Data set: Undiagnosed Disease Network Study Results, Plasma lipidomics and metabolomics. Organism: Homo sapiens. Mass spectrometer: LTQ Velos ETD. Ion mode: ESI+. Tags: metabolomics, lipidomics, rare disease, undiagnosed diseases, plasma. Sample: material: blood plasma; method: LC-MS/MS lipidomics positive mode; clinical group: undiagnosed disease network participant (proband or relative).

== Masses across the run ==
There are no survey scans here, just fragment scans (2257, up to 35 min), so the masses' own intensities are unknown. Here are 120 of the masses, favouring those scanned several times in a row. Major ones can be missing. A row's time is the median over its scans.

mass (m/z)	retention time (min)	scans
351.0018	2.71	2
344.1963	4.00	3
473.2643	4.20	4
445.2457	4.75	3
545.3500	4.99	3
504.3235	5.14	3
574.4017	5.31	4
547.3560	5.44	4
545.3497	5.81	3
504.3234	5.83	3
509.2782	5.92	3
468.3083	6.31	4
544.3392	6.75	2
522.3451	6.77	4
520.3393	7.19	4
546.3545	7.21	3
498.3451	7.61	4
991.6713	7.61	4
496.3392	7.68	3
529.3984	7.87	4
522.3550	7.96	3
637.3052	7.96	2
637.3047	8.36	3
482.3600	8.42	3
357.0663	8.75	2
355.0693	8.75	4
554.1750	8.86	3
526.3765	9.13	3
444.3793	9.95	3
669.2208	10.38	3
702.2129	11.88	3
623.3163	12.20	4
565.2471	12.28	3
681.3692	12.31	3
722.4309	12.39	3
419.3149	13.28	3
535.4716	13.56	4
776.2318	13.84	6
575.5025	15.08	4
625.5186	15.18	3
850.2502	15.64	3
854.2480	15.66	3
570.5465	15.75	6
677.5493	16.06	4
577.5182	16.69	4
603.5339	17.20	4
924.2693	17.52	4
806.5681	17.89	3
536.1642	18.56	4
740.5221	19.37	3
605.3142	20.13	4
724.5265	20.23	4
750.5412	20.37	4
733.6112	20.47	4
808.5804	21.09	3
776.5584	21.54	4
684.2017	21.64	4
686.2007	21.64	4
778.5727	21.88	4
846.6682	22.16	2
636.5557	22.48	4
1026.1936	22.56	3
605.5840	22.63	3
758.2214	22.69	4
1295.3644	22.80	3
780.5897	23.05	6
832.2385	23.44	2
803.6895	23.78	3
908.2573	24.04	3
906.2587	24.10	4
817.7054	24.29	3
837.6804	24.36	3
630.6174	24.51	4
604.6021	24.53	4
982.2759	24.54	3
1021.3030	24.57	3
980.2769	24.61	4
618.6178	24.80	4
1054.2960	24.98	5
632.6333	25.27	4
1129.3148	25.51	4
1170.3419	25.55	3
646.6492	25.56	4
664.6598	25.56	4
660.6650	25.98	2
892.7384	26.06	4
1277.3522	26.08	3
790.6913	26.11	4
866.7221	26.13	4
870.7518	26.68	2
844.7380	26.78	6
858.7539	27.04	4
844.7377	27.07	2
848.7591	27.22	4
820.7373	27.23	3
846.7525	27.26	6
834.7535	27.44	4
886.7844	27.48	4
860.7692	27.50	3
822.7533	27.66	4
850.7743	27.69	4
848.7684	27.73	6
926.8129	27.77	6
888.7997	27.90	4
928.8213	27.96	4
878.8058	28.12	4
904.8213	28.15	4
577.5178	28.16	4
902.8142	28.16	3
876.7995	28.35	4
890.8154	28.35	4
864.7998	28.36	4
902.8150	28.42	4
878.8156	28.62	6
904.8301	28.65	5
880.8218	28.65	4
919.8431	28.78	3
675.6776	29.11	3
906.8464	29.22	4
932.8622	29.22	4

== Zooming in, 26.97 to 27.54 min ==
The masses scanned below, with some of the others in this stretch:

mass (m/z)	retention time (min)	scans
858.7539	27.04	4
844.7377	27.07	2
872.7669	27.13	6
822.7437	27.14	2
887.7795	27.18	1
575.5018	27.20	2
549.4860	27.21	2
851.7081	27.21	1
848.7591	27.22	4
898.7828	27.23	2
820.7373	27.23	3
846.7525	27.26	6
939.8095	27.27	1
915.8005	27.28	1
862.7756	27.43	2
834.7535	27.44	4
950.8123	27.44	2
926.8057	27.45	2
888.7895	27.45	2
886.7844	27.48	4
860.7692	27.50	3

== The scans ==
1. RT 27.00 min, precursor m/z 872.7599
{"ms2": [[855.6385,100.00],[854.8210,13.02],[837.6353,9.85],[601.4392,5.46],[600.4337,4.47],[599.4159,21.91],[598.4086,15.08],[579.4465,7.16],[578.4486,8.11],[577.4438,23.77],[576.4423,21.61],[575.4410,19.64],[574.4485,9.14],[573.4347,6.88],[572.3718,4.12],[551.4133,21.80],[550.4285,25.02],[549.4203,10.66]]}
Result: The ion is C55H100NO6+. The selected precursor is its M+2 isotope peak.

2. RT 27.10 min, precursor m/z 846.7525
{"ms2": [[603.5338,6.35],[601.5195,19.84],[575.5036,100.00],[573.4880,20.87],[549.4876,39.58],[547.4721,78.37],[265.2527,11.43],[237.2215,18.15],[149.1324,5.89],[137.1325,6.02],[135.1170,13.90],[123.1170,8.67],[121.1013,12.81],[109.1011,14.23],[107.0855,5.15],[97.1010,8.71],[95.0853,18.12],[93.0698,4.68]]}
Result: Lipid: TG 50:3 (C53H96O6, [M+NH4]+).
Fragment ions:
m/z 603.5338 C39H71O4+
m/z 601.5195 C39H69O4+
m/z 575.5036 C37H67O4+
m/z 573.4880 C37H65O4+
m/z 549.4876 C35H65O4+
m/z 547.4721 C35H63O4+
m/z 265.2527 C18H33O+
m/z 237.2215 C16H29O+
m/z 149.1324 C11H17+
m/z 137.1325 C10H17+
m/z 135.1170 C10H15+
m/z 123.1170 C9H15+
m/z 121.1013 C9H13+
m/z 109.1011 C8H13+
m/z 107.0855 C8H11+
m/z 97.1010 C7H13+
m/z 95.0853 C7H11+
m/z 93.0698 C7H9+

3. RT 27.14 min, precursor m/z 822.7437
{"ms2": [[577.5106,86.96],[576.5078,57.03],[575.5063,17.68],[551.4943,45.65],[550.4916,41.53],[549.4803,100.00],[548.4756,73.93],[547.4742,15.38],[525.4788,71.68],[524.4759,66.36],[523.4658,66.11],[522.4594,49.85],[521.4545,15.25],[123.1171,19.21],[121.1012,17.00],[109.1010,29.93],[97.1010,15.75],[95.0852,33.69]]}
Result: The ion is C51H98NO6+. The selected precursor is its M+2 isotope peak.

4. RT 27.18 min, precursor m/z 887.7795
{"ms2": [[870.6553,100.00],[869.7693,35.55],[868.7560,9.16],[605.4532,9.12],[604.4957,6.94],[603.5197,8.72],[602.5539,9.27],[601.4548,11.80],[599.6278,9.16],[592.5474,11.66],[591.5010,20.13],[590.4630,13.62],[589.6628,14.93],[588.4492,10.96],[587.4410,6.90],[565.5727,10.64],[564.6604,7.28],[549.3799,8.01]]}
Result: Best ion formula, uncertain: C55H103N2O6+. Another ion of the same compound would help confirm this.

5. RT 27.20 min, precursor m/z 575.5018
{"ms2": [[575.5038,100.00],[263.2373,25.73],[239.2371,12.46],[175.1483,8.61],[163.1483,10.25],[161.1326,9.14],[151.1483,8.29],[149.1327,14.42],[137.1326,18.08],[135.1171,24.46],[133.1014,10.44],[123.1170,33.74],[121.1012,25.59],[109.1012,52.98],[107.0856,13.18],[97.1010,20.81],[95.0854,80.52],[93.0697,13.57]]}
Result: The ion is C37H67O4+. Likely class: Glycerolipids.
Fragment ions:
m/z 575.5038 C37H67O4+ (precursor)
m/z 263.2373 C18H31O+
m/z 239.2371 C16H31O+
m/z 175.1483 C13H19+
m/z 163.1483 C12H19+
m/z 161.1326 C12H17+
m/z 151.1483 C11H19+
m/z 149.1327 C11H17+
m/z 137.1326 C10H17+
m/z 135.1171 C10H15+
m/z 133.1014 C10H13+
m/z 123.1170 C9H15+
m/z 121.1012 C9H13+
m/z 109.1012 C8H13+
m/z 107.0856 C8H11+
m/z 97.1010 C7H13+
m/z 95.0854 C7H11+
m/z 93.0697 C7H9+

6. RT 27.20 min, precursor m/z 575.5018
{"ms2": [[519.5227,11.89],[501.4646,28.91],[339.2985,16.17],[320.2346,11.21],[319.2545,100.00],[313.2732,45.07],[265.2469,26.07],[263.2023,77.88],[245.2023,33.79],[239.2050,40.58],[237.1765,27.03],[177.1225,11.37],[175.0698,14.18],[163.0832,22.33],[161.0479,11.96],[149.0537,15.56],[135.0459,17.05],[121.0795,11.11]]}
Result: Best ion formula, uncertain: C37H67O4+. A better scan would help confirm this. Some main peaks are unassigned, so the spectrum may be mixed.

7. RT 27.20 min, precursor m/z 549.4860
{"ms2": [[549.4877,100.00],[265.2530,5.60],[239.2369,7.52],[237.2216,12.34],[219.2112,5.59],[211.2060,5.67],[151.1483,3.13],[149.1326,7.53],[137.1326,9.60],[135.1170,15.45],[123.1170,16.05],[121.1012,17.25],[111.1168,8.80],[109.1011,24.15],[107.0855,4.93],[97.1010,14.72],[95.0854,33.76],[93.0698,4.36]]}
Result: Ion C35H65O4+, likely [M+H-H2O]+ of C35H66O5; structure open. Likely class: Glycerolipids.
Fragment ions:
m/z 549.4877 C35H65O4+ (precursor)
m/z 265.2530 C18H33O+
m/z 239.2369 C16H31O+
m/z 237.2216 C16H29O+
m/z 219.2112 C16H27+
m/z 211.2060 C14H27O+
m/z 151.1483 C11H19+
m/z 149.1326 C11H17+
m/z 137.1326 C10H17+
m/z 135.1170 C10H15+
m/z 123.1170 C9H15+
m/z 121.1012 C9H13+
m/z 111.1168 C8H15+
m/z 109.1011 C8H13+
m/z 107.0855 C8H11+
m/z 97.1010 C7H13+
m/z 95.0854 C7H11+
m/z 93.0698 C7H9+

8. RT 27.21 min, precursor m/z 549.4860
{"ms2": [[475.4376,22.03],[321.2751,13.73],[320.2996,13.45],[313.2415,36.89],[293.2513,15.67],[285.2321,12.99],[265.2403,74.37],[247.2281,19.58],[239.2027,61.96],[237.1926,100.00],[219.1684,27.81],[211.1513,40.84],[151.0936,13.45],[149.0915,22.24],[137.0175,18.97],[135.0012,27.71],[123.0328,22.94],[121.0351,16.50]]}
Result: The ion is C35H65O4+. A better scan would help confirm this. Some main peaks are unassigned, so the spectrum may be mixed.

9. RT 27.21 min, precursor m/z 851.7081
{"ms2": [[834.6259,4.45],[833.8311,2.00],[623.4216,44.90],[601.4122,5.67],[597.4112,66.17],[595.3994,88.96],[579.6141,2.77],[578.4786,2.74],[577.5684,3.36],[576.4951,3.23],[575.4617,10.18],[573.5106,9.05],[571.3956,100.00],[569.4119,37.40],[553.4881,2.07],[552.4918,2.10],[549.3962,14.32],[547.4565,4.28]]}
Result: Appears at about the same time as scan 2, and the two masses fit one molecule, C53H96O6, as [M+NH4]+ there and [M+Na]+ here. The ion is then C53H96NaO6+.

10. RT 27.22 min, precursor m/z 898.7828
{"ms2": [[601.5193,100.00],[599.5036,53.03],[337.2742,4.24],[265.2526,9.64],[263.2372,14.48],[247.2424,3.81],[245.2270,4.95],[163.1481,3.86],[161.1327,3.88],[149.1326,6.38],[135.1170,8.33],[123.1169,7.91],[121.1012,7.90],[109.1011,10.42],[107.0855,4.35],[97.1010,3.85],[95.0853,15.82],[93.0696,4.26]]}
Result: Lipid: TG 54:5 (C57H100O6, [M+NH4]+).
Fragment ions:
m/z 601.5193 C39H69O4+
m/z 599.5036 C39H67O4+
m/z 337.2742 C21H37O3+
m/z 265.2526 C18H33O+
m/z 263.2372 C18H31O+
m/z 245.2270 C18H29+
m/z 149.1326 C11H17+
m/z 135.1170 C10H15+
m/z 123.1169 C9H15+
m/z 121.1012 C9H13+
m/z 109.1011 C8H13+
m/z 107.0855 C8H11+
m/z 95.0853 C7H11+
m/z 93.0696 C7H9+

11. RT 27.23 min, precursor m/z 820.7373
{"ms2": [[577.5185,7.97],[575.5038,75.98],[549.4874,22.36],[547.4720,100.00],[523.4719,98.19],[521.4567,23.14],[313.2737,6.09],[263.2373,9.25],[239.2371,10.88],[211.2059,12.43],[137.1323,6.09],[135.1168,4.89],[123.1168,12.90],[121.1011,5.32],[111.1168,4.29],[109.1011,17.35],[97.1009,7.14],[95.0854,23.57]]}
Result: Lipid: TG 48:2 (C51H94O6, [M+NH4]+). Sum composition; the individual chains are not resolved.
Fragment ions:
m/z 577.5185 C37H69O4+
m/z 575.5038 C37H67O4+
m/z 549.4874 C35H65O4+
m/z 547.4720 C35H63O4+
m/z 523.4719 C33H63O4+
m/z 521.4567 C33H61O4+
m/z 313.2737 C19H37O3+
m/z 263.2373 C18H31O+
m/z 239.2371 C16H31O+
m/z 211.2059 C14H27O+
m/z 137.1323 C10H17+
m/z 135.1168 C10H15+
m/z 123.1168 C9H15+
m/z 121.1011 C9H13+
m/z 111.1168 C8H15+
m/z 109.1011 C8H13+
m/z 97.1009 C7H13+
m/z 95.0854 C7H11+

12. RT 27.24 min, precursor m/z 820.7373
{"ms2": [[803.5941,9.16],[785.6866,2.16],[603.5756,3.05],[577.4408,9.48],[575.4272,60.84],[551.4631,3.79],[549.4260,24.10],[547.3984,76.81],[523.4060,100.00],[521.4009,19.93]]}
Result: Best ion formula, uncertain: C51H98NO6+. A better scan would help confirm this. Some main peaks are unassigned, so the spectrum may be mixed.

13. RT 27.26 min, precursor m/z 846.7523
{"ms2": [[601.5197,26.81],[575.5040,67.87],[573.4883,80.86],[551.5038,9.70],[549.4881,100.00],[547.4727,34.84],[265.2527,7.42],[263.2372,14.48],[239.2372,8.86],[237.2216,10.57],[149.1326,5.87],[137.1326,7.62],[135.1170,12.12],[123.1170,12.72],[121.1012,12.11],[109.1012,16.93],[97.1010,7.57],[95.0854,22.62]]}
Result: [M+NH4]+ of TG 50:3, C53H96O6 (rule-based lipid annotation).
Fragment ions:
m/z 601.5197 C39H69O4+
m/z 575.5040 C37H67O4+
m/z 573.4883 C37H65O4+
m/z 551.5038 C35H67O4+
m/z 549.4881 C35H65O4+
m/z 547.4727 C35H63O4+
m/z 265.2527 C18H33O+
m/z 263.2372 C18H31O+
m/z 239.2372 C16H31O+
m/z 237.2216 C16H29O+
m/z 149.1326 C11H17+
m/z 137.1326 C10H17+
m/z 135.1170 C10H15+
m/z 123.1170 C9H15+
m/z 121.1012 C9H13+
m/z 109.1012 C8H13+
m/z 97.1010 C7H13+
m/z 95.0854 C7H11+

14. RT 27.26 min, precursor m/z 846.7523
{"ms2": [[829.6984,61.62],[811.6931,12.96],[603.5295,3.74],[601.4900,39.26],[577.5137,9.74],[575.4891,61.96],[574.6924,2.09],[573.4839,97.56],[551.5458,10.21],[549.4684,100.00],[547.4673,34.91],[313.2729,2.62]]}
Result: The ion is C53H100NO6+. A better scan would help confirm this. Some main peaks are unassigned, so the spectrum may be mixed.

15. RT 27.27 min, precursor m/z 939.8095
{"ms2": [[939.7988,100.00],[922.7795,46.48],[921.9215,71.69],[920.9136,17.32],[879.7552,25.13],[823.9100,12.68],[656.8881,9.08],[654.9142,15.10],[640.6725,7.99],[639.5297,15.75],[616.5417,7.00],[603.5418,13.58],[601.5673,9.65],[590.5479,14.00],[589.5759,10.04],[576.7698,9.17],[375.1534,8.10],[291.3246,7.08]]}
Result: Best ion formula, uncertain: C59H107N2O6+. Another ion of the same compound would help confirm this.

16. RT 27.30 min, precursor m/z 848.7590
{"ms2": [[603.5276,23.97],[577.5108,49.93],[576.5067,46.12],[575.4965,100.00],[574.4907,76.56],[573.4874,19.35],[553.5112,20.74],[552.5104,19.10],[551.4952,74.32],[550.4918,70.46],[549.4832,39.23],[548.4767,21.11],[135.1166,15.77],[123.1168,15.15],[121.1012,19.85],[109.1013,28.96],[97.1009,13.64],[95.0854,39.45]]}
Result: The ion is C53H100NO6+. The selected precursor is its M+2 isotope peak.

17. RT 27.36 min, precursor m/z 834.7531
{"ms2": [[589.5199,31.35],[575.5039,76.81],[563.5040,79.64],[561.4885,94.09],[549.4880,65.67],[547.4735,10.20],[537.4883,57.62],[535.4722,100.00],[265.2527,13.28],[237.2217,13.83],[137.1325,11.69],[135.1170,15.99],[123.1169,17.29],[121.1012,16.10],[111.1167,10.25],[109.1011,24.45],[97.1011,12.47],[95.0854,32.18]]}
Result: [M+NH4]+ of TG 49:2, C52H96O6 (rule-based lipid annotation).
Fragment ions:
m/z 589.5199 C38H69O4+
m/z 575.5039 C37H67O4+
m/z 563.5040 C36H67O4+
m/z 561.4885 C36H65O4+
m/z 549.4880 C35H65O4+
m/z 547.4735 C35H63O4+
m/z 537.4883 C34H65O4+
m/z 535.4722 C34H63O4+
m/z 265.2527 C18H33O+
m/z 237.2217 C16H29O+
m/z 137.1325 C10H17+
m/z 135.1170 C10H15+
m/z 123.1169 C9H15+
m/z 121.1012 C9H13+
m/z 111.1167 C8H15+
m/z 109.1011 C8H13+
m/z 97.1011 C7H13+
m/z 95.0854 C7H11+

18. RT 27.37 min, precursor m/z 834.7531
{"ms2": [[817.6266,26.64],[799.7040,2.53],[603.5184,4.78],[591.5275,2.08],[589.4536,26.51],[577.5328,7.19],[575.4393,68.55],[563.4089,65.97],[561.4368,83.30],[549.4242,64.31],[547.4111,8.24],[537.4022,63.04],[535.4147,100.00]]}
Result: Best ion formula, uncertain: C52H100NO6+. Some main peaks are unassigned, so the spectrum may be mixed.

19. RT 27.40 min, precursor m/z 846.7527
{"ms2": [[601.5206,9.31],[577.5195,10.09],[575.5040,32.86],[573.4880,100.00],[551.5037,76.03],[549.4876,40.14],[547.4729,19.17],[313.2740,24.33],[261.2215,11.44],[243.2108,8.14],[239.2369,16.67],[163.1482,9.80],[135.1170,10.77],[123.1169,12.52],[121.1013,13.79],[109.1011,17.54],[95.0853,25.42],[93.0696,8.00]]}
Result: triacylglycerol; TG 50:3; C53H96O6; [M+NH4]+. Sum composition; the individual chains are not resolved.
Fragment ions:
m/z 601.5206 C39H69O4+
m/z 577.5195 C37H69O4+
m/z 575.5040 C37H67O4+
m/z 573.4880 C37H65O4+
m/z 551.5037 C35H67O4+
m/z 549.4876 C35H65O4+
m/z 547.4729 C35H63O4+
m/z 313.2740 C19H37O3+
m/z 261.2215 C18H29O+
m/z 243.2108 C18H27+
m/z 239.2369 C16H31O+
m/z 163.1482 C12H19+
m/z 135.1170 C10H15+
m/z 123.1169 C9H15+
m/z 121.1013 C9H13+
m/z 109.1011 C8H13+
m/z 95.0853 C7H11+
m/z 93.0696 C7H9+

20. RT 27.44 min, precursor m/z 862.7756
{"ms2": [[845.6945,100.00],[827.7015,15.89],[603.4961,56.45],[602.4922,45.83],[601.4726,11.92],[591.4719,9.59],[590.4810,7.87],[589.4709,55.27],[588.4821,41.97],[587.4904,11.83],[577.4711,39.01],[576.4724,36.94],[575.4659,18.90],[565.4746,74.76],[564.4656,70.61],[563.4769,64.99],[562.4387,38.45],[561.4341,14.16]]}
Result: Best ion formula, uncertain: C54H102NO6+. The selected precursor is its M+2 isotope peak.

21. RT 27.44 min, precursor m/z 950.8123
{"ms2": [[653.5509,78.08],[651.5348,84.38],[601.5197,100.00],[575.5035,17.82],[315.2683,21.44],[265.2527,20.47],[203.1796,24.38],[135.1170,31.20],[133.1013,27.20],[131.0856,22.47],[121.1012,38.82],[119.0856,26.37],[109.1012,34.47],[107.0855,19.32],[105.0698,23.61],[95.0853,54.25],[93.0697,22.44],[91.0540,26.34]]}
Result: Lipid: TG 58:7 (C61H104O6, [M+NH4]+). Only the total of carbons and double bonds is known.
Fragment ions:
m/z 653.5509 C43H73O4+
m/z 651.5348 C43H71O4+
m/z 601.5197 C39H69O4+
m/z 575.5035 C37H67O4+
m/z 315.2683 C22H35O+
m/z 265.2527 C18H33O+
m/z 203.1796 C15H23+
m/z 135.1170 C10H15+
m/z 133.1013 C10H13+
m/z 131.0856 C10H11+
m/z 121.1012 C9H13+
m/z 119.0856 C9H11+
m/z 109.1012 C8H13+
m/z 107.0855 C8H11+
m/z 105.0698 C8H9+
m/z 95.0853 C7H11+
m/z 93.0697 C7H9+
m/z 91.0540 C7H7+

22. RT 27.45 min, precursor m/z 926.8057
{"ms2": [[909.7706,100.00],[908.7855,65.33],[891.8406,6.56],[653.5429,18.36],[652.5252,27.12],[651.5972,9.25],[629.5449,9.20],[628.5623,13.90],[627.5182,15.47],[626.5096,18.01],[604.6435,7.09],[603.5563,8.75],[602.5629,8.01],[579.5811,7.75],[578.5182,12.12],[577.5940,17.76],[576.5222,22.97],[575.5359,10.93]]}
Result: The ion is C59H106NO6+. The selected precursor is its M+2 isotope peak.

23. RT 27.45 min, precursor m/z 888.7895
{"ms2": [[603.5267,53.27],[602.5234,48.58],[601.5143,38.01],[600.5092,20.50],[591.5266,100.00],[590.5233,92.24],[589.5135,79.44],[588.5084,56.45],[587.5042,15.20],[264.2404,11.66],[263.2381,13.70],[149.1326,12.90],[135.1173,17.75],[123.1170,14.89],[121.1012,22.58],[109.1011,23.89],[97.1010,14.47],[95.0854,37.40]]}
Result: The ion is C56H104NO6+. The selected precursor is its M+2 isotope peak.

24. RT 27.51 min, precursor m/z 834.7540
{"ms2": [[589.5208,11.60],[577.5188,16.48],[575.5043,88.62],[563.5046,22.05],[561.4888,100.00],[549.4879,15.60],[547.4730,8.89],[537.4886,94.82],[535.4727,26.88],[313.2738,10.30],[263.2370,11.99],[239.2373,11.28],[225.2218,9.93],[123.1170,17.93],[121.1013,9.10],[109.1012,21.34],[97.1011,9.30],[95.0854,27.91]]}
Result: Lipid: TG 49:2 (C52H96O6, [M+NH4]+).
Fragment ions:
m/z 589.5208 C38H69O4+
m/z 577.5188 C37H69O4+
m/z 575.5043 C37H67O4+
m/z 563.5046 C36H67O4+
m/z 561.4888 C36H65O4+
m/z 549.4879 C35H65O4+
m/z 547.4730 C35H63O4+
m/z 537.4886 C34H65O4+
m/z 535.4727 C34H63O4+
m/z 313.2738 C19H37O3+
m/z 263.2370 C18H31O+
m/z 239.2373 C16H31O+
m/z 225.2218 C15H29O+
m/z 123.1170 C9H15+
m/z 121.1013 C9H13+
m/z 109.1012 C8H13+
m/z 97.1011 C7H13+
m/z 95.0854 C7H11+

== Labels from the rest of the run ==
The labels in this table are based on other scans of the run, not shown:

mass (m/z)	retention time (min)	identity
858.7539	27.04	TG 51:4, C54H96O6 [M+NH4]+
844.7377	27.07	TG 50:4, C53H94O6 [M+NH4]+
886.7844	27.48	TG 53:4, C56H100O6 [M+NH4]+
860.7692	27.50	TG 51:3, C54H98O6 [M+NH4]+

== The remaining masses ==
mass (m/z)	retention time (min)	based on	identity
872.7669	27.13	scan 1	perhaps an isotope peak of C55H100NO6+
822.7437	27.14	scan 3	perhaps an isotope peak of C51H98NO6+
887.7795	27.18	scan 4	tentatively C55H103N2O6+
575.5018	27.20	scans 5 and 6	C37H67O4+
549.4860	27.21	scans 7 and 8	probably C35H66O5 [M+H-H2O]+
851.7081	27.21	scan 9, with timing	probably [M+Na]+ of the molecule that gives 846.7525 (TG 50:3)
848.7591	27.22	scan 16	perhaps an isotope peak of C53H100NO6+
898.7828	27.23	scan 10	TG 54:5, C57H100O6 [M+NH4]+
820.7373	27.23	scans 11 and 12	TG 48:2, C51H94O6 [M+NH4]+
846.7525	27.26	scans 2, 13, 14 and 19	TG 50:3, C53H96O6 [M+NH4]+
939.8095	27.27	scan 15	tentatively C59H107N2O6+
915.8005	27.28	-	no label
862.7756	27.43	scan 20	perhaps an isotope peak of C54H102NO6+
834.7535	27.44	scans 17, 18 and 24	TG 49:2, C52H96O6 [M+NH4]+
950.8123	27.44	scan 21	TG 58:7, C61H104O6 [M+NH4]+
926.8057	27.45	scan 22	perhaps an isotope peak of C59H106NO6+
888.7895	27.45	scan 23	perhaps an isotope peak of C56H104NO6+

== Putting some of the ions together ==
- At 27.26 min, 2 masses probably come from one molecule, TG 50:3 (C53H96O6): 846.7525 [M+NH4]+ and 851.7081 [M+Na]+.